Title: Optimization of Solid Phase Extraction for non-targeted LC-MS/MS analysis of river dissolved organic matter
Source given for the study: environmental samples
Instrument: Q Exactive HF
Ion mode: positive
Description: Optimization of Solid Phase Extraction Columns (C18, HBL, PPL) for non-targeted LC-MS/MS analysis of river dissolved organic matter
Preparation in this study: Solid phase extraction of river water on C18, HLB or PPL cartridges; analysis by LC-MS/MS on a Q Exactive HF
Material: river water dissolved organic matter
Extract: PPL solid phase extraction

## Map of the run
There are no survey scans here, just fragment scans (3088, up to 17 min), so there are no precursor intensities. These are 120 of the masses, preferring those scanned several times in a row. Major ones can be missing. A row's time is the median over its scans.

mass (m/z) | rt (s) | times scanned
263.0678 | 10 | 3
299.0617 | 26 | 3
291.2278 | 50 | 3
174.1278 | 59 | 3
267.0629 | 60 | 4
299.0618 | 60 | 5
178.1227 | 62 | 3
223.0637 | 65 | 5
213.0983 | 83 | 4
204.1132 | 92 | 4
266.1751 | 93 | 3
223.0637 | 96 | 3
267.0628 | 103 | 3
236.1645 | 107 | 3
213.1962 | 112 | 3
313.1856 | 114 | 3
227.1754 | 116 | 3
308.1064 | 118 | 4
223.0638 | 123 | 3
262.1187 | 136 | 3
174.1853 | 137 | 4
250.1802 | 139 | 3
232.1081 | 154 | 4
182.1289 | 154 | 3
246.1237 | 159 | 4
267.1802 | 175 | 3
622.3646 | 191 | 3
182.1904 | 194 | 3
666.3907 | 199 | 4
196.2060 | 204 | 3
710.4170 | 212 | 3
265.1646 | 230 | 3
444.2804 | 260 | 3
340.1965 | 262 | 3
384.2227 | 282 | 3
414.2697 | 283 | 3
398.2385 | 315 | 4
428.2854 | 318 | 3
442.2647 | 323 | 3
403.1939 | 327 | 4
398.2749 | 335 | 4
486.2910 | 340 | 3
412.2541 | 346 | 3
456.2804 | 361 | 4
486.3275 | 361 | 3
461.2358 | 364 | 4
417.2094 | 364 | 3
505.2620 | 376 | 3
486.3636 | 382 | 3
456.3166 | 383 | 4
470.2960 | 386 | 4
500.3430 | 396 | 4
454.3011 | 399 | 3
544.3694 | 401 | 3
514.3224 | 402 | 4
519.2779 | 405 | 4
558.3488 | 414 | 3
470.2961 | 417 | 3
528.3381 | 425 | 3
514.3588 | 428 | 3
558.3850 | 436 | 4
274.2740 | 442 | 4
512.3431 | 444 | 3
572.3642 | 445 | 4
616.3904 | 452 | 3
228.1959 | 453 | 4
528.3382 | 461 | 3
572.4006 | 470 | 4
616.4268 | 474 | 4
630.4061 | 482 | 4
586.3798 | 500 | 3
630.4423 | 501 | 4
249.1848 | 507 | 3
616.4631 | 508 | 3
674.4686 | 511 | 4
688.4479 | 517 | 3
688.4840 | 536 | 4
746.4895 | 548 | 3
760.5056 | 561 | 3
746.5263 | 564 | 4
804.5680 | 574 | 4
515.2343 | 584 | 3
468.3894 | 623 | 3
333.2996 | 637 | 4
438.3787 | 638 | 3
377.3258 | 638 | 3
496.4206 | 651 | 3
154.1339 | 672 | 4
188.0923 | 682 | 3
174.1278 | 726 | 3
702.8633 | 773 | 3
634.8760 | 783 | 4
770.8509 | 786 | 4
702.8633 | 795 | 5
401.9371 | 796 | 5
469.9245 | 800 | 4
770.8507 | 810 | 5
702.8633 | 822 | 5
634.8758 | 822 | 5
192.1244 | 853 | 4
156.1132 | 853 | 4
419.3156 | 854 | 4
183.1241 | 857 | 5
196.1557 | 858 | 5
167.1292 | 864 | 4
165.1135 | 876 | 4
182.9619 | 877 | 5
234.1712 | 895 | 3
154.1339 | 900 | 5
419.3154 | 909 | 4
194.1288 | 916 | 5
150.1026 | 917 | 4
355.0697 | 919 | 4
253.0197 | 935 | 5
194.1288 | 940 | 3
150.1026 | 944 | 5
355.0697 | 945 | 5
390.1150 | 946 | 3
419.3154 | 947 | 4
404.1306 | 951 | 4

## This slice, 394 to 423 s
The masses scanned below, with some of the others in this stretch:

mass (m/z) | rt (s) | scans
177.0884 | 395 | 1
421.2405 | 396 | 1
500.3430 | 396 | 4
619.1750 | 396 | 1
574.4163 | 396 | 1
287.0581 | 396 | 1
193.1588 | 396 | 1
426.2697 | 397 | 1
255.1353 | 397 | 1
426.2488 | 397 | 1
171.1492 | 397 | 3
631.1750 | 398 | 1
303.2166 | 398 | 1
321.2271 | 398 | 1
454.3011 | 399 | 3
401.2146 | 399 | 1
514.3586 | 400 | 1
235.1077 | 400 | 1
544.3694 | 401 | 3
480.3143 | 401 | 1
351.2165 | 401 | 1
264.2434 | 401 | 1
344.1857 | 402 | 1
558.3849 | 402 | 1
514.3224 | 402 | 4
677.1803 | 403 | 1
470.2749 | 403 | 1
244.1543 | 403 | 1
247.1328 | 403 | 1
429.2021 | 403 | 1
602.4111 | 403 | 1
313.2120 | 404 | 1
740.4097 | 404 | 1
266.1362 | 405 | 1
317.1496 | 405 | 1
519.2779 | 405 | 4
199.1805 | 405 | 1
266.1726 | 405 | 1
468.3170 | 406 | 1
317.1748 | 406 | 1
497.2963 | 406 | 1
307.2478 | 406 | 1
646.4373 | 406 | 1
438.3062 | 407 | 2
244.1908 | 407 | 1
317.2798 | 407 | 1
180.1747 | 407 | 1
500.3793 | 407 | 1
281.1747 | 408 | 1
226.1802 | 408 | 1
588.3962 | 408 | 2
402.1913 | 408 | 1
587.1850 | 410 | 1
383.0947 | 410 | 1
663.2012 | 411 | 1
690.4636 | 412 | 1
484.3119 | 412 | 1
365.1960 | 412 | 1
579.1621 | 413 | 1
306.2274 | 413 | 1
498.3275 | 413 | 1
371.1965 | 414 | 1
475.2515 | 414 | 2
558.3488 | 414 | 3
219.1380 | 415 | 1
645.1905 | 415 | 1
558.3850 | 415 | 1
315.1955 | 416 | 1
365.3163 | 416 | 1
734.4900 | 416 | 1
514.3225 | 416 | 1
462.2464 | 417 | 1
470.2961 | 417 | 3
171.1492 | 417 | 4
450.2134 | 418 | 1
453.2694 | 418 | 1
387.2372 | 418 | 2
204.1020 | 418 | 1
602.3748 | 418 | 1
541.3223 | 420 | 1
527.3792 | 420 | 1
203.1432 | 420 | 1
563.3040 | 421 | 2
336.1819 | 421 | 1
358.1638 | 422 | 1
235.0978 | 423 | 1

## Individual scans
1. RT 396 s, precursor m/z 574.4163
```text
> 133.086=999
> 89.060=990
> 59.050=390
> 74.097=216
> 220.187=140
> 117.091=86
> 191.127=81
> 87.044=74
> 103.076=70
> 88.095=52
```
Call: The ion is C27H60NO11+.
Peaks:
  191.127 C9H19O4+
  133.086 C6H13O3+
  117.091 C6H13O2+
  103.076 C5H11O2+
  89.060 C4H9O2+
  87.044 C4H7O2+
  59.050 C3H7O+

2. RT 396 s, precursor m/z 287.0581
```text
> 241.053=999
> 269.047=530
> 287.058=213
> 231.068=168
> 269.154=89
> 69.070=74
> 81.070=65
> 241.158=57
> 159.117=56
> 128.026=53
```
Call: Tentative: Oxazepam (C15H11ClN2O2, [M+H]+), O=C1Nc2ccc(Cl)cc2C(c2ccccc2)=NC1O, or a close isomer.
Peaks:
  287.058 C15H12ClN2O2+ (precursor)
  269.047 C15H10ClN2O+ (loss of H2O)
  241.053 C14H10ClN2+ (loss of CH2O2)
  128.026 C6H7ClN+

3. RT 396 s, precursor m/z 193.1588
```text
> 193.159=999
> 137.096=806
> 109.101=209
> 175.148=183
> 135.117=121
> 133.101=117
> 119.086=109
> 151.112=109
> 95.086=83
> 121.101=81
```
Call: Level 3: related to the [M+H]+ ion of Cashmeran, CC1C(C)(C)C2=C(C(=O)CCC2)C1(C)C, with -CH2 (-14.0157 Da). 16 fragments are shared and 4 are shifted. That gives C13H20O ([M+H]+). Reads as one CH2 fewer (demethylated form or lower homolog). The formula is firmer than the structure.
Peaks:
  193.159 C13H21O+ (precursor)
  175.148 C13H19+ (loss of H2O)
  151.112 C10H15O+ (loss of C3H6)
  137.096 C9H13O+ (loss of C4H8)
  135.117 C10H15+ (loss of C3H6O)
  133.101 C10H13+ (loss of C3H8O)
  121.101 C9H13+ (loss of C4H8O)
  119.086 C9H11+ (loss of C4H10O)
  109.101 C8H13+ (loss of C5H8O)
  95.086 C7H11+ (loss of C6H10O)

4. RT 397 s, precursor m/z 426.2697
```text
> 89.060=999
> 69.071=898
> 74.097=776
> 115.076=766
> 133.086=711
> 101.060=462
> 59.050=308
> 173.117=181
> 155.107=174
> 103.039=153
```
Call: Ion formula probably C19H40NO9+. The call may need more than this one scan.
Peaks:
  173.117 C9H17O3+
  155.107 C9H15O2+
  133.086 C6H13O3+
  115.076 C6H11O2+
  103.039 C4H7O3+
  101.060 C5H9O2+
  89.060 C4H9O2+
  69.071 C5H9+
  59.050 C3H7O+

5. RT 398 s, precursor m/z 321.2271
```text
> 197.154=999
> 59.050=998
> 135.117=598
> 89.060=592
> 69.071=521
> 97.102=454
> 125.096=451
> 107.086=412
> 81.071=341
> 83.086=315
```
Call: Ion formula probably C16H33O6+.
Peaks:
  135.117 C10H15+
  125.096 C8H13O+
  107.086 C8H11+
  97.102 C7H13+
  89.060 C4H9O2+
  83.086 C6H11+
  81.071 C6H9+
  69.071 C5H9+
  59.050 C3H7O+

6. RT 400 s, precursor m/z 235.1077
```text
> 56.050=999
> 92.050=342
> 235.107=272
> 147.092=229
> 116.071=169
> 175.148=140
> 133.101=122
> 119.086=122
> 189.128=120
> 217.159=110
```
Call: The ion is C12H15N2O3+.
Peaks:
  235.107 C12H15N2O3+ (precursor)
  147.092 C9H11N2+ (loss of C3H4O3)
  133.101 C10H13+
  119.086 C9H11+
  116.071 C5H10NO2+
  92.050 C6H6N+
  56.050 C3H6N+

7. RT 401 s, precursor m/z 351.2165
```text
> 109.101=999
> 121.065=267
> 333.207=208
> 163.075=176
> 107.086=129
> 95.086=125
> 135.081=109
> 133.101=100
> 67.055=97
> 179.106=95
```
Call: The ion is C20H31O5+.
Peaks:
  333.207 C20H29O4+ (loss of H2O)
  179.106 C11H15O2+
  163.075 C10H11O2+
  135.081 C9H11O+
  133.101 C10H13+
  121.065 C8H9O+
  109.101 C8H13+
  107.086 C8H11+
  95.086 C7H11+
  67.055 C5H7+

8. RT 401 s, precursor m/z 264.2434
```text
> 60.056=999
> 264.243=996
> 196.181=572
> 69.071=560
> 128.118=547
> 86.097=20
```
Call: Likely formula C16H29N3 ([M+H]+, ion C16H30N3+).
Ranked candidates for C16H29N3 [M+H]+:
  1,2,3-tris(3-methylbut-2-enyl)guanidine, CC(C)=CCN=C(NCC=C(C)C)NCC=C(C)C, p=0.15
  CC(C)=CCNC(=N)N(CC=C(C)C)CC=C(C)C (in silico), p=0.04
  none of these, p=0.81
Peaks:
  264.243 C16H30N3+ (precursor)
  196.181 C11H22N3+ (loss of C5H8)
  128.118 C6H14N3+
  69.071 C5H9+

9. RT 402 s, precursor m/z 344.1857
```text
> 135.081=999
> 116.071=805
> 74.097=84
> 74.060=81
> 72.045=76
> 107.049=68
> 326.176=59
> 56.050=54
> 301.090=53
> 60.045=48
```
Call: The ion is C20H26NO4+. Class: Benzene and substituted derivatives.
Peaks:
  326.176 C20H24NO3+ (loss of H2O)
  135.081 C9H11O+
  116.071 C5H10NO2+
  107.049 C7H7O+
  74.097 C4H12N+
  74.060 C3H8NO+
  72.045 C3H6NO+
  60.045 C2H6NO+
  56.050 C3H6N+

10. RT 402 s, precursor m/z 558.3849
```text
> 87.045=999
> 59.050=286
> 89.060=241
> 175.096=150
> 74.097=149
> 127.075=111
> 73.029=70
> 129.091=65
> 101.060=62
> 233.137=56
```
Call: Likely formula C26H52O11 ([M+NH4]+, ion C26H56NO11+).
Peaks:
  175.096 C8H15O4+
  129.091 C7H13O2+
  127.075 C7H11O2+
  101.060 C5H9O2+
  89.060 C4H9O2+
  87.045 C4H7O2+
  73.029 C3H5O2+
  59.050 C3H7O+

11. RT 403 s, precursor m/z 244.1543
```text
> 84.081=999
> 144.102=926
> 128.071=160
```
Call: The ion is C12H22NO4+. Class: Piperidines.
Peaks:
  144.102 C7H14NO2+
  128.071 C6H10NO2+
  84.081 C5H10N+

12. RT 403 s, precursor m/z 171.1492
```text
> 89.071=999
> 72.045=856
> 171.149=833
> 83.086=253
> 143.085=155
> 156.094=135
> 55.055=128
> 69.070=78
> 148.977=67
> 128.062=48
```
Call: Likely formula C9H18N2O ([M+H]+, ion C9H19N2O+).
Ranked candidates for C9H18N2O [M+H]+:
  3-Cyclohexyl-1,1-dimethylurea, CN(C)C(=O)NC1CCCCC1, p=0.37
  none of these, p=0.63
Peaks:
  171.149 C9H19N2O+ (precursor)
  89.071 C3H9N2O+ (loss of C6H10)
  83.086 C6H11+ (loss of C3H8N2O)
  72.045 C3H6NO+ (loss of C6H13N)
  69.070 C5H9+
  55.055 C4H7+

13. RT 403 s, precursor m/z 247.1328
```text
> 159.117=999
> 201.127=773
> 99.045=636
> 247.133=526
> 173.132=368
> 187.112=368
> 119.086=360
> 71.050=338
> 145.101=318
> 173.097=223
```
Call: The ion is C15H19O3+.
Peaks:
  247.133 C15H19O3+ (precursor)
  201.127 C14H17O+ (loss of CH2O2)
  187.112 C13H15O+ (loss of C2H4O2)
  173.132 C13H17+ (loss of C2H2O3)
  173.097 C12H13O+ (loss of C3H6O2)
  159.117 C12H15+ (loss of C3H4O3)
  145.101 C11H13+
  119.086 C9H11+
  99.045 C5H7O2+
  71.050 C4H7O+

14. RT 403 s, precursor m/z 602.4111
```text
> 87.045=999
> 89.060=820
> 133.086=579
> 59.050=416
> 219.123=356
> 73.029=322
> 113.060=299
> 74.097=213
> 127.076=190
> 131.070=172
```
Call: The ion is C28H60NO12+. Class: Carboxylic acids and derivatives.
Peaks:
  219.123 C10H19O5+
  133.086 C6H13O3+
  131.070 C6H11O3+
  127.076 C7H11O2+
  113.060 C6H9O2+
  89.060 C4H9O2+
  87.045 C4H7O2+
  73.029 C3H5O2+
  59.050 C3H7O+

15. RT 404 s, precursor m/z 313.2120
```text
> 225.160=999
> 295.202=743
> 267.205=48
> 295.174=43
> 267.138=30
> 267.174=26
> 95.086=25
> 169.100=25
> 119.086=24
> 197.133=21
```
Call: The ion is C16H29N2O4+.
Peaks:
  295.202 C16H27N2O3+ (loss of H2O)
  225.160 C12H21N2O2+ (loss of C4H8O2)

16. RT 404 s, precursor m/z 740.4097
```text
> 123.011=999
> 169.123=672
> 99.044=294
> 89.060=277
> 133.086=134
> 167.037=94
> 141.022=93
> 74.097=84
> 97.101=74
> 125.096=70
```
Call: Small ions: 169.123 C10H17O2+, 133.086 C6H13O3+, 99.044 C5H7O2+, 97.101 C7H13+, 89.060 C4H9O2+, 74.097 C4H12N+. Formula: undetermined. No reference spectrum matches.

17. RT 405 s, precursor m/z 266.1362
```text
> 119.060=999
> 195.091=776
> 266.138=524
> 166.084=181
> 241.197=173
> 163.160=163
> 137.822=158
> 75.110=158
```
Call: The ion is C12H21NNaO4+. Another ion of the same compound would help confirm this.

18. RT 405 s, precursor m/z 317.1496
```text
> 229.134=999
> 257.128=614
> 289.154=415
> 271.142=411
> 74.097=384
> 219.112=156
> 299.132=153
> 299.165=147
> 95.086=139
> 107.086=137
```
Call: The ion is C17H21N2O4+.
Peaks:
  257.128 C15H17N2O2+ (loss of C2H4O2)
  229.134 C14H17N2O+ (loss of C3H4O3)
  107.086 C8H11+
  95.086 C7H11+
  74.097 C4H12N+

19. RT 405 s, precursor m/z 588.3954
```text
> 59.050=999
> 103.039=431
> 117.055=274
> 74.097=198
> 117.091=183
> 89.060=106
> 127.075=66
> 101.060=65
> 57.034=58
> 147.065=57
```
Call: Likely formula C27H54O12 ([M+NH4]+, ion C27H58NO12+). Class: Carboxylic acids and derivatives.
Peaks:
  147.065 C6H11O4+
  127.075 C7H11O2+
  117.091 C6H13O2+
  117.055 C5H9O3+
  103.039 C4H7O3+
  101.060 C5H9O2+
  89.060 C4H9O2+
  59.050 C3H7O+
  57.034 C3H5O+

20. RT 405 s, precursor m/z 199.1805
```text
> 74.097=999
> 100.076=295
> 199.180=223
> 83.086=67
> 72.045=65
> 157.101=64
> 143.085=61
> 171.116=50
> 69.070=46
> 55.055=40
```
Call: Likely formula C11H22N2O ([M+H]+, ion C11H23N2O+). Class: Organic carbonic acids and derivatives.
Ranked candidates for C11H22N2O [M+H]+:
  3-cyclohexyl-1,1-diethylurea, CCN(CC)C(=O)NC1CCCCC1, p=0.20
  none of these, p=0.80
Peaks:
  199.180 C11H23N2O+ (precursor)
  100.076 C5H10NO+ (loss of C6H13N)
  83.086 C6H11+
  74.097 C4H12N+
  72.045 C3H6NO+
  69.070 C5H9+

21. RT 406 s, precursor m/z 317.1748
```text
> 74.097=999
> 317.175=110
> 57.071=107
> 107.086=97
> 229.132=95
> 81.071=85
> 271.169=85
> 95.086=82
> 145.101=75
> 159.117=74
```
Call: The ion is C19H25O4+. Much of the strong signal is not assigned to this ion.

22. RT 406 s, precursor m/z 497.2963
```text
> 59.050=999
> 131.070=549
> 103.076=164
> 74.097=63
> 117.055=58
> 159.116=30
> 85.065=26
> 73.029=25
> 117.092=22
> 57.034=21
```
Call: The ion is C23H45O11+.
Peaks:
  131.070 C6H11O3+
  117.055 C5H9O3+
  103.076 C5H11O2+
  59.050 C3H7O+

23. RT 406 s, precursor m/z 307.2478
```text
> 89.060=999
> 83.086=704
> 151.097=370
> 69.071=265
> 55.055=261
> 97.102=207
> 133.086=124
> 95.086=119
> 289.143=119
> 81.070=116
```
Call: Likely formula C16H34O5 ([M+H]+, ion C16H35O5+).
Ranked candidates for C16H34O5 [M+H]+:
  10-[2-[2-(2-hydroxyethoxy)ethoxy]ethoxy]decan-1-ol, OCCCCCCCCCCOCCOCCOCCO (in silico), p=0.10
  none of these, p=0.90
Peaks:
  151.097 C6H15O4+
  133.086 C6H13O3+
  97.102 C7H13+
  95.086 C7H11+
  89.060 C4H9O2+
  83.086 C6H11+
  81.070 C6H9+
  69.071 C5H9+
  55.055 C4H7+

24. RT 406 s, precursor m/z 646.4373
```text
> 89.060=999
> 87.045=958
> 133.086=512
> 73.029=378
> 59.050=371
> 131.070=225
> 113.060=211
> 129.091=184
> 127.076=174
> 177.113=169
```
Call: Likely formula C30H60O13 ([M+NH4]+, ion C30H64NO13+).
Ranked candidates for C30H60O13 [M+NH4]+:
  C=CCOCCOCCOCCOCCOCCOCCOCCOCCOCCOCCOCCOCCOC(C)C, p=0.11
  OCCOCCOCCOCCOCCOCCOCCOCCOCCOCCOCCOCCOC1CCCCC1 (in silico), p=0.05
  none of these, p=0.84
Peaks:
  177.113 C8H17O4+
  133.086 C6H13O3+
  131.070 C6H11O3+
  129.091 C7H13O2+
  127.076 C7H11O2+
  113.060 C6H9O2+
  89.060 C4H9O2+
  87.045 C4H7O2+
  73.029 C3H5O2+
  59.050 C3H7O+

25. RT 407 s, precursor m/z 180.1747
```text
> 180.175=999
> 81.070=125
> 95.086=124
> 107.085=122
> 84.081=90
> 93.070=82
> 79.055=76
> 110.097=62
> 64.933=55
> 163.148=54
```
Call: The ion is C12H22N+.
Peaks:
  180.175 C12H22N+ (precursor)
  163.148 C12H19+ (loss of NH3)
  110.097 C7H12N+ (loss of C5H10)
  107.085 C8H11+ (loss of C4H11N)
  95.086 C7H11+ (loss of C5H11N)
  93.070 C7H9+ (loss of C5H13N)
  84.081 C5H10N+ (loss of C7H12)
  81.070 C6H9+ (loss of C6H13N)
  79.055 C6H7+

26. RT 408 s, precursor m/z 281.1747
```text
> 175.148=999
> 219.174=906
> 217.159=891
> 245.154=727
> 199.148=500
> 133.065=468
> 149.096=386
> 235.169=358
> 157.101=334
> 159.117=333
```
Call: Likely formula C16H24O4 ([M+H]+, ion C16H25O4+).
Peaks:
  245.154 C16H21O2+ (loss of 2 H2O)
  235.169 C15H23O2+ (loss of CH2O2)
  219.174 C15H23O+ (loss of CH2O3)
  217.159 C15H21O+ (loss of CH2O2 + H2O)
  199.148 C15H19+
  175.148 C13H19+
  159.117 C12H15+
  149.096 C10H13O+
  133.065 C9H9O+

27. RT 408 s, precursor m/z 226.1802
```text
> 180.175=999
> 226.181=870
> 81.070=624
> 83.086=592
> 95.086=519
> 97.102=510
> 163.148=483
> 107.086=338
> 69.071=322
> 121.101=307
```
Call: The ion is C13H24NO2+.
Peaks:
  226.181 C13H24NO2+ (precursor)
  180.175 C12H22N+ (loss of CH2O2)
  163.148 C12H19+ (loss of CH5NO2)
  121.101 C9H13+
  107.086 C8H11+
  97.102 C7H13+
  95.086 C7H11+
  83.086 C6H11+
  81.070 C6H9+
  69.071 C5H9+

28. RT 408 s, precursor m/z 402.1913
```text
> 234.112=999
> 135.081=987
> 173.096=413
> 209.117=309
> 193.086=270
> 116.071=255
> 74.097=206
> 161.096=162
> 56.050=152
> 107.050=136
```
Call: Likely formula C22H27NO6 ([M+H]+, ion C22H28NO6+). Class: Benzene and substituted derivatives.
Ranked candidates for C22H27NO6 [M+H]+:
  CC(C)(c1ccc(OCC(O)CO)cc1)c1ccc(OCC2CNC(=O)O2)cc1 (in silico), p=0.22
  none of these, p=0.78
Peaks:
  234.112 C13H16NO3+
  209.117 C12H17O3+
  193.086 C11H13O3+
  173.096 C12H13O+
  161.096 C11H13O+
  135.081 C9H11O+
  116.071 C5H10NO2+
  107.050 C7H7O+
  74.097 C4H12N+
  56.050 C3H6N+

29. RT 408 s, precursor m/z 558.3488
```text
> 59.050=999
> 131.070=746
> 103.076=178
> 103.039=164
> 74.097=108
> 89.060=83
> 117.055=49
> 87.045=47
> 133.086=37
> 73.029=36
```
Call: Likely formula C25H48O12 ([M+NH4]+, ion C25H52NO12+). Class: Carboxylic acids and derivatives.
Ranked candidates for C25H48O12 [M+NH4]+:
  CCOC(=O)CCOCCOCCOCCOCCOCCOCCOCCOCC(=O)OC(C)(C)C, p=0.06
  CCOC(=O)COCCOCCOCCOCCOCCOCCOCCOCCC(=O)OC(C)(C)C (in silico), p=0.05
  none of these, p=0.89
Peaks:
  131.070 C6H11O3+
  117.055 C5H9O3+
  103.076 C5H11O2+
  103.039 C4H7O3+
  89.060 C4H9O2+
  87.045 C4H7O2+
  59.050 C3H7O+

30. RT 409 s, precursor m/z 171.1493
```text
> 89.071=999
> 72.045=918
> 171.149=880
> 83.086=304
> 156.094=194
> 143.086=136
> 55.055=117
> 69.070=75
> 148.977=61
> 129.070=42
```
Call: Likely formula C9H18N2O ([M+H]+, ion C9H19N2O+).
Ranked candidates for C9H18N2O [M+H]+:
  3-Cyclohexyl-1,1-dimethylurea, CN(C)C(=O)NC1CCCCC1, p=0.37
  none of these, p=0.63
Peaks:
  171.149 C9H19N2O+ (precursor)
  89.071 C3H9N2O+ (loss of C6H10)
  83.086 C6H11+ (loss of C3H8N2O)
  72.045 C3H6NO+ (loss of C6H13N)
  69.070 C5H9+
  55.055 C4H7+

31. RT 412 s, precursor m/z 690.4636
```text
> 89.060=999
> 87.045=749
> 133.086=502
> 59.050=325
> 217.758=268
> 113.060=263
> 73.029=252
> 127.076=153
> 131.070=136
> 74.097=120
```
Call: Likely formula C32H64O14 ([M+NH4]+, ion C32H68NO14+).
Peaks:
  133.086 C6H13O3+
  131.070 C6H11O3+
  127.076 C7H11O2+
  113.060 C6H9O2+
  89.060 C4H9O2+
  87.045 C4H7O2+
  73.029 C3H5O2+
  59.050 C3H7O+

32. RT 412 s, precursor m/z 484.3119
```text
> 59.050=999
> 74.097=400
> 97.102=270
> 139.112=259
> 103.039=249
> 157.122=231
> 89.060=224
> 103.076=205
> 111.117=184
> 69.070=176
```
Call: Ion formula probably C22H46NO10+. The call may need more than this one scan.
Peaks:
  157.122 C9H17O2+
  139.112 C9H15O+
  111.117 C8H15+
  103.076 C5H11O2+
  103.039 C4H7O3+
  97.102 C7H13+
  89.060 C4H9O2+
  69.070 C5H9+
  59.050 C3H7O+

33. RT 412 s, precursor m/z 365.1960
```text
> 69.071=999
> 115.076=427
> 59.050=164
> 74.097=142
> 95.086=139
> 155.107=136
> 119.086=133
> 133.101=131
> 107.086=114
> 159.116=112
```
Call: Likely formula C20H28O6 ([M+H]+, ion C20H29O6+).
Peaks:
  155.107 C9H15O2+
  133.101 C10H13+
  119.086 C9H11+
  115.076 C6H11O2+
  107.086 C8H11+
  95.086 C7H11+
  69.071 C5H9+
  59.050 C3H7O+

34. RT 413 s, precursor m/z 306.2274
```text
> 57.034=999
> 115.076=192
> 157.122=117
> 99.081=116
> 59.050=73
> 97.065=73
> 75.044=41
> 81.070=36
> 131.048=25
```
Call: Likely formula C15H28O5 ([M+NH4]+, ion C15H32NO5+).
Peaks:
  157.122 C9H17O2+
  115.076 C6H11O2+
  99.081 C6H11O+
  97.065 C6H9O+
  75.044 C3H7O2+
  59.050 C3H7O+
  57.034 C3H5O+

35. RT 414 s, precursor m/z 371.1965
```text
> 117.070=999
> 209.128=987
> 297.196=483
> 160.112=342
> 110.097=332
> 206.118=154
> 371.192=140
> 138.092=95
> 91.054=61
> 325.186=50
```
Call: The ion is C21H27N2O4+. Class: Carboxylic acids and derivatives.
Peaks:
  297.196 C19H25N2O+ (loss of C2H2O3)
  209.128 C11H17N2O2+
  206.118 C12H16NO2+
  160.112 C11H14N+
  138.092 C8H12NO+
  117.070 C9H9+
  110.097 C7H12N+
  91.054 C7H7+

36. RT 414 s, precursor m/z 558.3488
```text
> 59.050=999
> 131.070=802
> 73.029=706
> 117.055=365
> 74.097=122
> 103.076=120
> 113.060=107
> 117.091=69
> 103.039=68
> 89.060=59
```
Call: Likely formula C25H48O12 ([M+NH4]+, ion C25H52NO12+). Class: Carboxylic acids and derivatives.
Ranked candidates for C25H48O12 [M+NH4]+:
  CCOC(=O)CCOCCOCCOCCOCCOCCOCCOCCOCC(=O)OC(C)(C)C, p=0.06
  CCOC(=O)COCCOCCOCCOCCOCCOCCOCCOCCC(=O)OC(C)(C)C (in silico), p=0.05
  none of these, p=0.89
Peaks:
  131.070 C6H11O3+
  117.091 C6H13O2+
  117.055 C5H9O3+
  113.060 C6H9O2+
  103.076 C5H11O2+
  103.039 C4H7O3+
  89.060 C4H9O2+
  73.029 C3H5O2+
  59.050 C3H7O+

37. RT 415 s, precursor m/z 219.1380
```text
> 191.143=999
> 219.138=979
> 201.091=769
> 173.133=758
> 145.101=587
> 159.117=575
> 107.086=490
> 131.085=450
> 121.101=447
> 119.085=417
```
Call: The ion is C14H19O2+.
Peaks:
  219.138 C14H19O2+ (precursor)
  191.143 C13H19O+ (loss of CO)
  173.133 C13H17+ (loss of CH2O2)
  159.117 C12H15+ (loss of C2H4O2)
  145.101 C11H13+ (loss of C3H6O2)
  131.085 C10H11+ (loss of C4H8O2)
  121.101 C9H13+ (loss of C5H6O2)
  119.085 C9H11+
  107.086 C8H11+

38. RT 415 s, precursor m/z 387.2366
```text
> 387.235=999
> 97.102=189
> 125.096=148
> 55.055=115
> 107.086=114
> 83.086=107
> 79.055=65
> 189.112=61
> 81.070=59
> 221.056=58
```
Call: Small ions: 125.096 C8H13O+, 107.086 C8H11+, 97.102 C7H13+, 83.086 C6H11+, 81.070 C6H9+, 79.055 C6H7+. Formula: undetermined. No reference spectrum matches.

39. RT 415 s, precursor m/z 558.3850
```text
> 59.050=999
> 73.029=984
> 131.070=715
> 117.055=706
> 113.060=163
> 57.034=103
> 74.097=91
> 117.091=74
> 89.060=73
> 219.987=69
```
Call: Likely formula C26H52O11 ([M+NH4]+, ion C26H56NO11+).
Peaks:
  131.070 C6H11O3+
  117.091 C6H13O2+
  117.055 C5H9O3+
  113.060 C6H9O2+
  89.060 C4H9O2+
  73.029 C3H5O2+
  59.050 C3H7O+
  57.034 C3H5O+

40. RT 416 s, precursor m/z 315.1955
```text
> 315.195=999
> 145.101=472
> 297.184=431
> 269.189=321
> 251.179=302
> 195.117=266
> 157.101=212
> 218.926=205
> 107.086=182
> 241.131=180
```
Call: The ion is C20H27O3+.
Ranked candidates:
  CC(C)(O)c1ccc2c(c1)C(O)CC1C(C)(C(=O)O)CCCC21C as [M+H-H2O]+, p=0.27
  15-Hydroxy-6-en-dehydroabietic acid, CC(C)(O)c1ccc2c(c1)C=CC1C(C)(C(=O)O)CCCC21C as [M+H]+, p=0.04
  CC(C)(O)c1ccc2c(c1)CCC1C(C)(C(=O)O)CCC(O)C21C as [M+H-H2O]+, p=0.03
  none of these, p=0.66
Peaks:
  315.195 C20H27O3+ (precursor)
  195.117 C15H15+
  157.101 C12H13+
  145.101 C11H13+
  107.086 C8H11+

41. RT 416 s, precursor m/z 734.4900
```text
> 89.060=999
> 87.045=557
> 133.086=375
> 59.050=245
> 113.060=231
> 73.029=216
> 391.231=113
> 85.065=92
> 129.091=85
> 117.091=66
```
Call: Ion formula probably C34H72NO15+. The call may need more than this one scan.
Ranked candidates for C34H68O15 [M+NH4]+:
  CCCCCCCCOCCOCCOCCOCCOCCOCCOCCOCCOCCOCCOCCOCCOCC(=O)O, p=0.33
  none of these, p=0.67
Peaks:
  133.086 C6H13O3+
  129.091 C7H13O2+
  117.091 C6H13O2+
  113.060 C6H9O2+
  89.060 C4H9O2+
  87.045 C4H7O2+
  85.065 C5H9O+
  73.029 C3H5O2+
  59.050 C3H7O+

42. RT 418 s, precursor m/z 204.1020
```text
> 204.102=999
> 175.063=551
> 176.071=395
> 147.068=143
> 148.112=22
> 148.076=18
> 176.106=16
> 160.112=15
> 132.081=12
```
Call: The ion is C12H14NO2+. Class: Coumarins and derivatives.
Peaks:
  204.102 C12H14NO2+ (precursor)
  176.071 C10H10NO2+ (loss of C2H4)
  175.063 C10H9NO2+•
  148.112 C10H14N+ (loss of C2O2)
  147.068 C9H9NO+•

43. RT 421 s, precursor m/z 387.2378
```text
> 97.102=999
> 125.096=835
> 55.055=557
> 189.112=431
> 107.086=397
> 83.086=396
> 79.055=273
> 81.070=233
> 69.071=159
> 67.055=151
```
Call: The ion is C20H35O7+.
Peaks:
  189.112 C9H17O4+
  125.096 C8H13O+
  107.086 C8H11+
  97.102 C7H13+
  83.086 C6H11+
  81.070 C6H9+
  79.055 C6H7+
  69.071 C5H9+
  67.055 C5H7+
  55.055 C4H7+

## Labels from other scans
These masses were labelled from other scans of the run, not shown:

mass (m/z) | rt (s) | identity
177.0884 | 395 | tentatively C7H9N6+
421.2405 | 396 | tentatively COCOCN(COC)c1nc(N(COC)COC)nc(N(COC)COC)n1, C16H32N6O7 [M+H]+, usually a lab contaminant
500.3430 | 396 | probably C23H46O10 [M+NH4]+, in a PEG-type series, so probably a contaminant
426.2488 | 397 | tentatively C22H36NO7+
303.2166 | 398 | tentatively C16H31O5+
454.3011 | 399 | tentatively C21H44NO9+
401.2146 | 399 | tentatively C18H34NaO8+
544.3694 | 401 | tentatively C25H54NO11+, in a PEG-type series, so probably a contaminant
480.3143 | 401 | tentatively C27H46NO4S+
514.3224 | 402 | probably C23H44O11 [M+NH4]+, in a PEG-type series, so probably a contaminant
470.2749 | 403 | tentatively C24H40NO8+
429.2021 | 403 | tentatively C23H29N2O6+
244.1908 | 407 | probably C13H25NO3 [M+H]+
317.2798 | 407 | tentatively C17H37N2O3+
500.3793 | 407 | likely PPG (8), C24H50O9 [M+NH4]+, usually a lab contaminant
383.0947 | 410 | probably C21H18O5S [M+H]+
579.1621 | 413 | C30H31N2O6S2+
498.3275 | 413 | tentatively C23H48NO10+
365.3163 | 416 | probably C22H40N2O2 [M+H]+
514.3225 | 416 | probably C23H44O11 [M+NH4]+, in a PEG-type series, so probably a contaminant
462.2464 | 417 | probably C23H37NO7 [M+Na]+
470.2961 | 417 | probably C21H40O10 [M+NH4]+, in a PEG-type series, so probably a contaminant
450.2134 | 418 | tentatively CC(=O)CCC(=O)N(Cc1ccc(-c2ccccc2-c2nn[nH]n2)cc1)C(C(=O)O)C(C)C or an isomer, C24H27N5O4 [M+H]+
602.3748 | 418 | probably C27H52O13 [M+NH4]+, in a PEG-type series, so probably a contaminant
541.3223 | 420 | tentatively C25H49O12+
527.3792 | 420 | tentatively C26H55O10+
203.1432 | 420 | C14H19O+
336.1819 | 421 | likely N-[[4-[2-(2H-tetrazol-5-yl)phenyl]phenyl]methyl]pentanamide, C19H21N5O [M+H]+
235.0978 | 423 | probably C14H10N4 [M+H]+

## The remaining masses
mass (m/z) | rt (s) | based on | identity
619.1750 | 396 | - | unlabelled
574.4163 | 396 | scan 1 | C27H60NO11+
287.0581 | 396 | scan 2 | tentatively Oxazepam or an isomer, C15H11ClN2O2 [M+H]+
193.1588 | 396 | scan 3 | probably C13H20O [M+H]+
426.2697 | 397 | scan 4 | tentatively C19H40NO9+, in a PEG-type series, so probably a contaminant
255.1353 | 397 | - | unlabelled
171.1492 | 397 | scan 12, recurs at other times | probably C9H18N2O [M+H]+ (perhaps background, or a peak's tail)
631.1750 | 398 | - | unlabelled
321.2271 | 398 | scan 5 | tentatively C16H33O6+
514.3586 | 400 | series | probably a PEG-type polymer or detergent, in a series with steps of C2H4O
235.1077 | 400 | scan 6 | C12H15N2O3+
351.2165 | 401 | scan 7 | C20H31O5+
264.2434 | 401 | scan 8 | probably C16H29N3 [M+H]+
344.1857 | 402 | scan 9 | C20H26NO4+
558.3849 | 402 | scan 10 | probably C26H52O11 [M+NH4]+, in a PEG-type series, so probably a contaminant
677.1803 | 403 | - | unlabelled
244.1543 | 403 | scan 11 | C12H22NO4+
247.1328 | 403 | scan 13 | C15H19O3+
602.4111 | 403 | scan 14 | C28H60NO12+, in a PEG-type series, so probably a contaminant
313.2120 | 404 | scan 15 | C16H29N2O4+
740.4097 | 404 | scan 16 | unlabelled
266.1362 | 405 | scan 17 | probably C12H21NNaO4+
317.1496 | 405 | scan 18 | C17H21N2O4+
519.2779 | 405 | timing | probably [M+Na]+ of the molecule that gives 514.3224 (C23H44O11), in a PEG-type series, so probably a contaminant
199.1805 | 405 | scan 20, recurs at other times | probably C11H22N2O [M+H]+ (perhaps background, or a peak's tail)
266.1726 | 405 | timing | probably [M+Na]+ of the molecule that gives 244.1908 (C13H25NO3)
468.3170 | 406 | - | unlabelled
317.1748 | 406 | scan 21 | probably C19H25O4+ (the spectrum may be mixed)
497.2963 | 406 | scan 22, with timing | probably [M+H]+ of the molecule that gives 514.3224 (C23H44O11), in a PEG-type series, so probably a contaminant
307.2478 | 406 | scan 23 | probably C16H34O5 [M+H]+
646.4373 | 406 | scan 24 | probably C30H60O13 [M+NH4]+, in a PEG-type series, so probably a contaminant
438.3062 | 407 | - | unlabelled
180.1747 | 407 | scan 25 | C12H22N+
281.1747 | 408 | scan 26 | probably C16H24O4 [M+H]+
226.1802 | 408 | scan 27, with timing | probably [M+H-H2O]+ of the molecule that gives 244.1908 (C13H25NO3)
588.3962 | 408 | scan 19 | probably C27H54O12 [M+NH4]+, in a PEG-type series, so probably a contaminant
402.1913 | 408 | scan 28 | probably C22H27NO6 [M+H]+
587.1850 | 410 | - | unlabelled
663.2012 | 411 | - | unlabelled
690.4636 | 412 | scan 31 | probably C32H64O14 [M+NH4]+
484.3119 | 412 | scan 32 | tentatively C22H46NO10+, in a PEG-type series, so probably a contaminant
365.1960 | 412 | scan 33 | probably C20H28O6 [M+H]+
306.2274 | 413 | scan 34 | probably C15H28O5 [M+NH4]+
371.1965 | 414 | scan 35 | C21H27N2O4+
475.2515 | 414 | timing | probably [M+Na]+ of the molecule that gives 470.2961 (C21H40O10), in a PEG-type series, so probably a contaminant
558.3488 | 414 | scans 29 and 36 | probably C25H48O12 [M+NH4]+, in a PEG-type series, so probably a contaminant
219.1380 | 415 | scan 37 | C14H19O2+
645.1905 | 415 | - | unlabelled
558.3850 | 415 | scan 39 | probably C26H52O11 [M+NH4]+, in a PEG-type series, so probably a contaminant
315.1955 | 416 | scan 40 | C20H27O3+
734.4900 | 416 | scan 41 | tentatively C34H72NO15+
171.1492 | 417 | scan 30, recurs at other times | probably C9H18N2O [M+H]+ (perhaps background, or a peak's tail)
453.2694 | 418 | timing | probably [M+H]+ of the molecule that gives 470.2961 (C21H40O10), in a PEG-type series, so probably a contaminant
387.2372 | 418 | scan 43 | C20H35O7+
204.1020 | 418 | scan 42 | C12H14NO2+
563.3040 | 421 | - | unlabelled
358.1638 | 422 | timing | probably [M+Na]+ of the molecule that gives 336.1819 (C19H21N5O)

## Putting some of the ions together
- At 402 s, 3 masses probably come from one molecule, C23H44O11, in a PEG-type series, so probably a contaminant: 514.3224 [M+NH4]+, 497.2963 [M+H]+ and 519.2779 [M+Na]+.
- At 407 s, 3 masses probably come from one molecule, C13H25NO3: 244.1908 [M+H]+, 266.1726 [M+Na]+ and 226.1802 [M+H-H2O]+.
- At 417 s, 3 masses probably come from one molecule, C21H40O10, in a PEG-type series, so probably a contaminant: 470.2961 [M+NH4]+, 453.2694 [M+H]+ and 475.2515 [M+Na]+.
- At 421 s, 2 masses probably come from one molecule, likely N-[[4-[2-(2H-tetrazol-5-yl)phenyl]phenyl]methyl]pentanamide (C19H21N5O): 336.1819 [M+H]+ and 358.1638 [M+Na]+.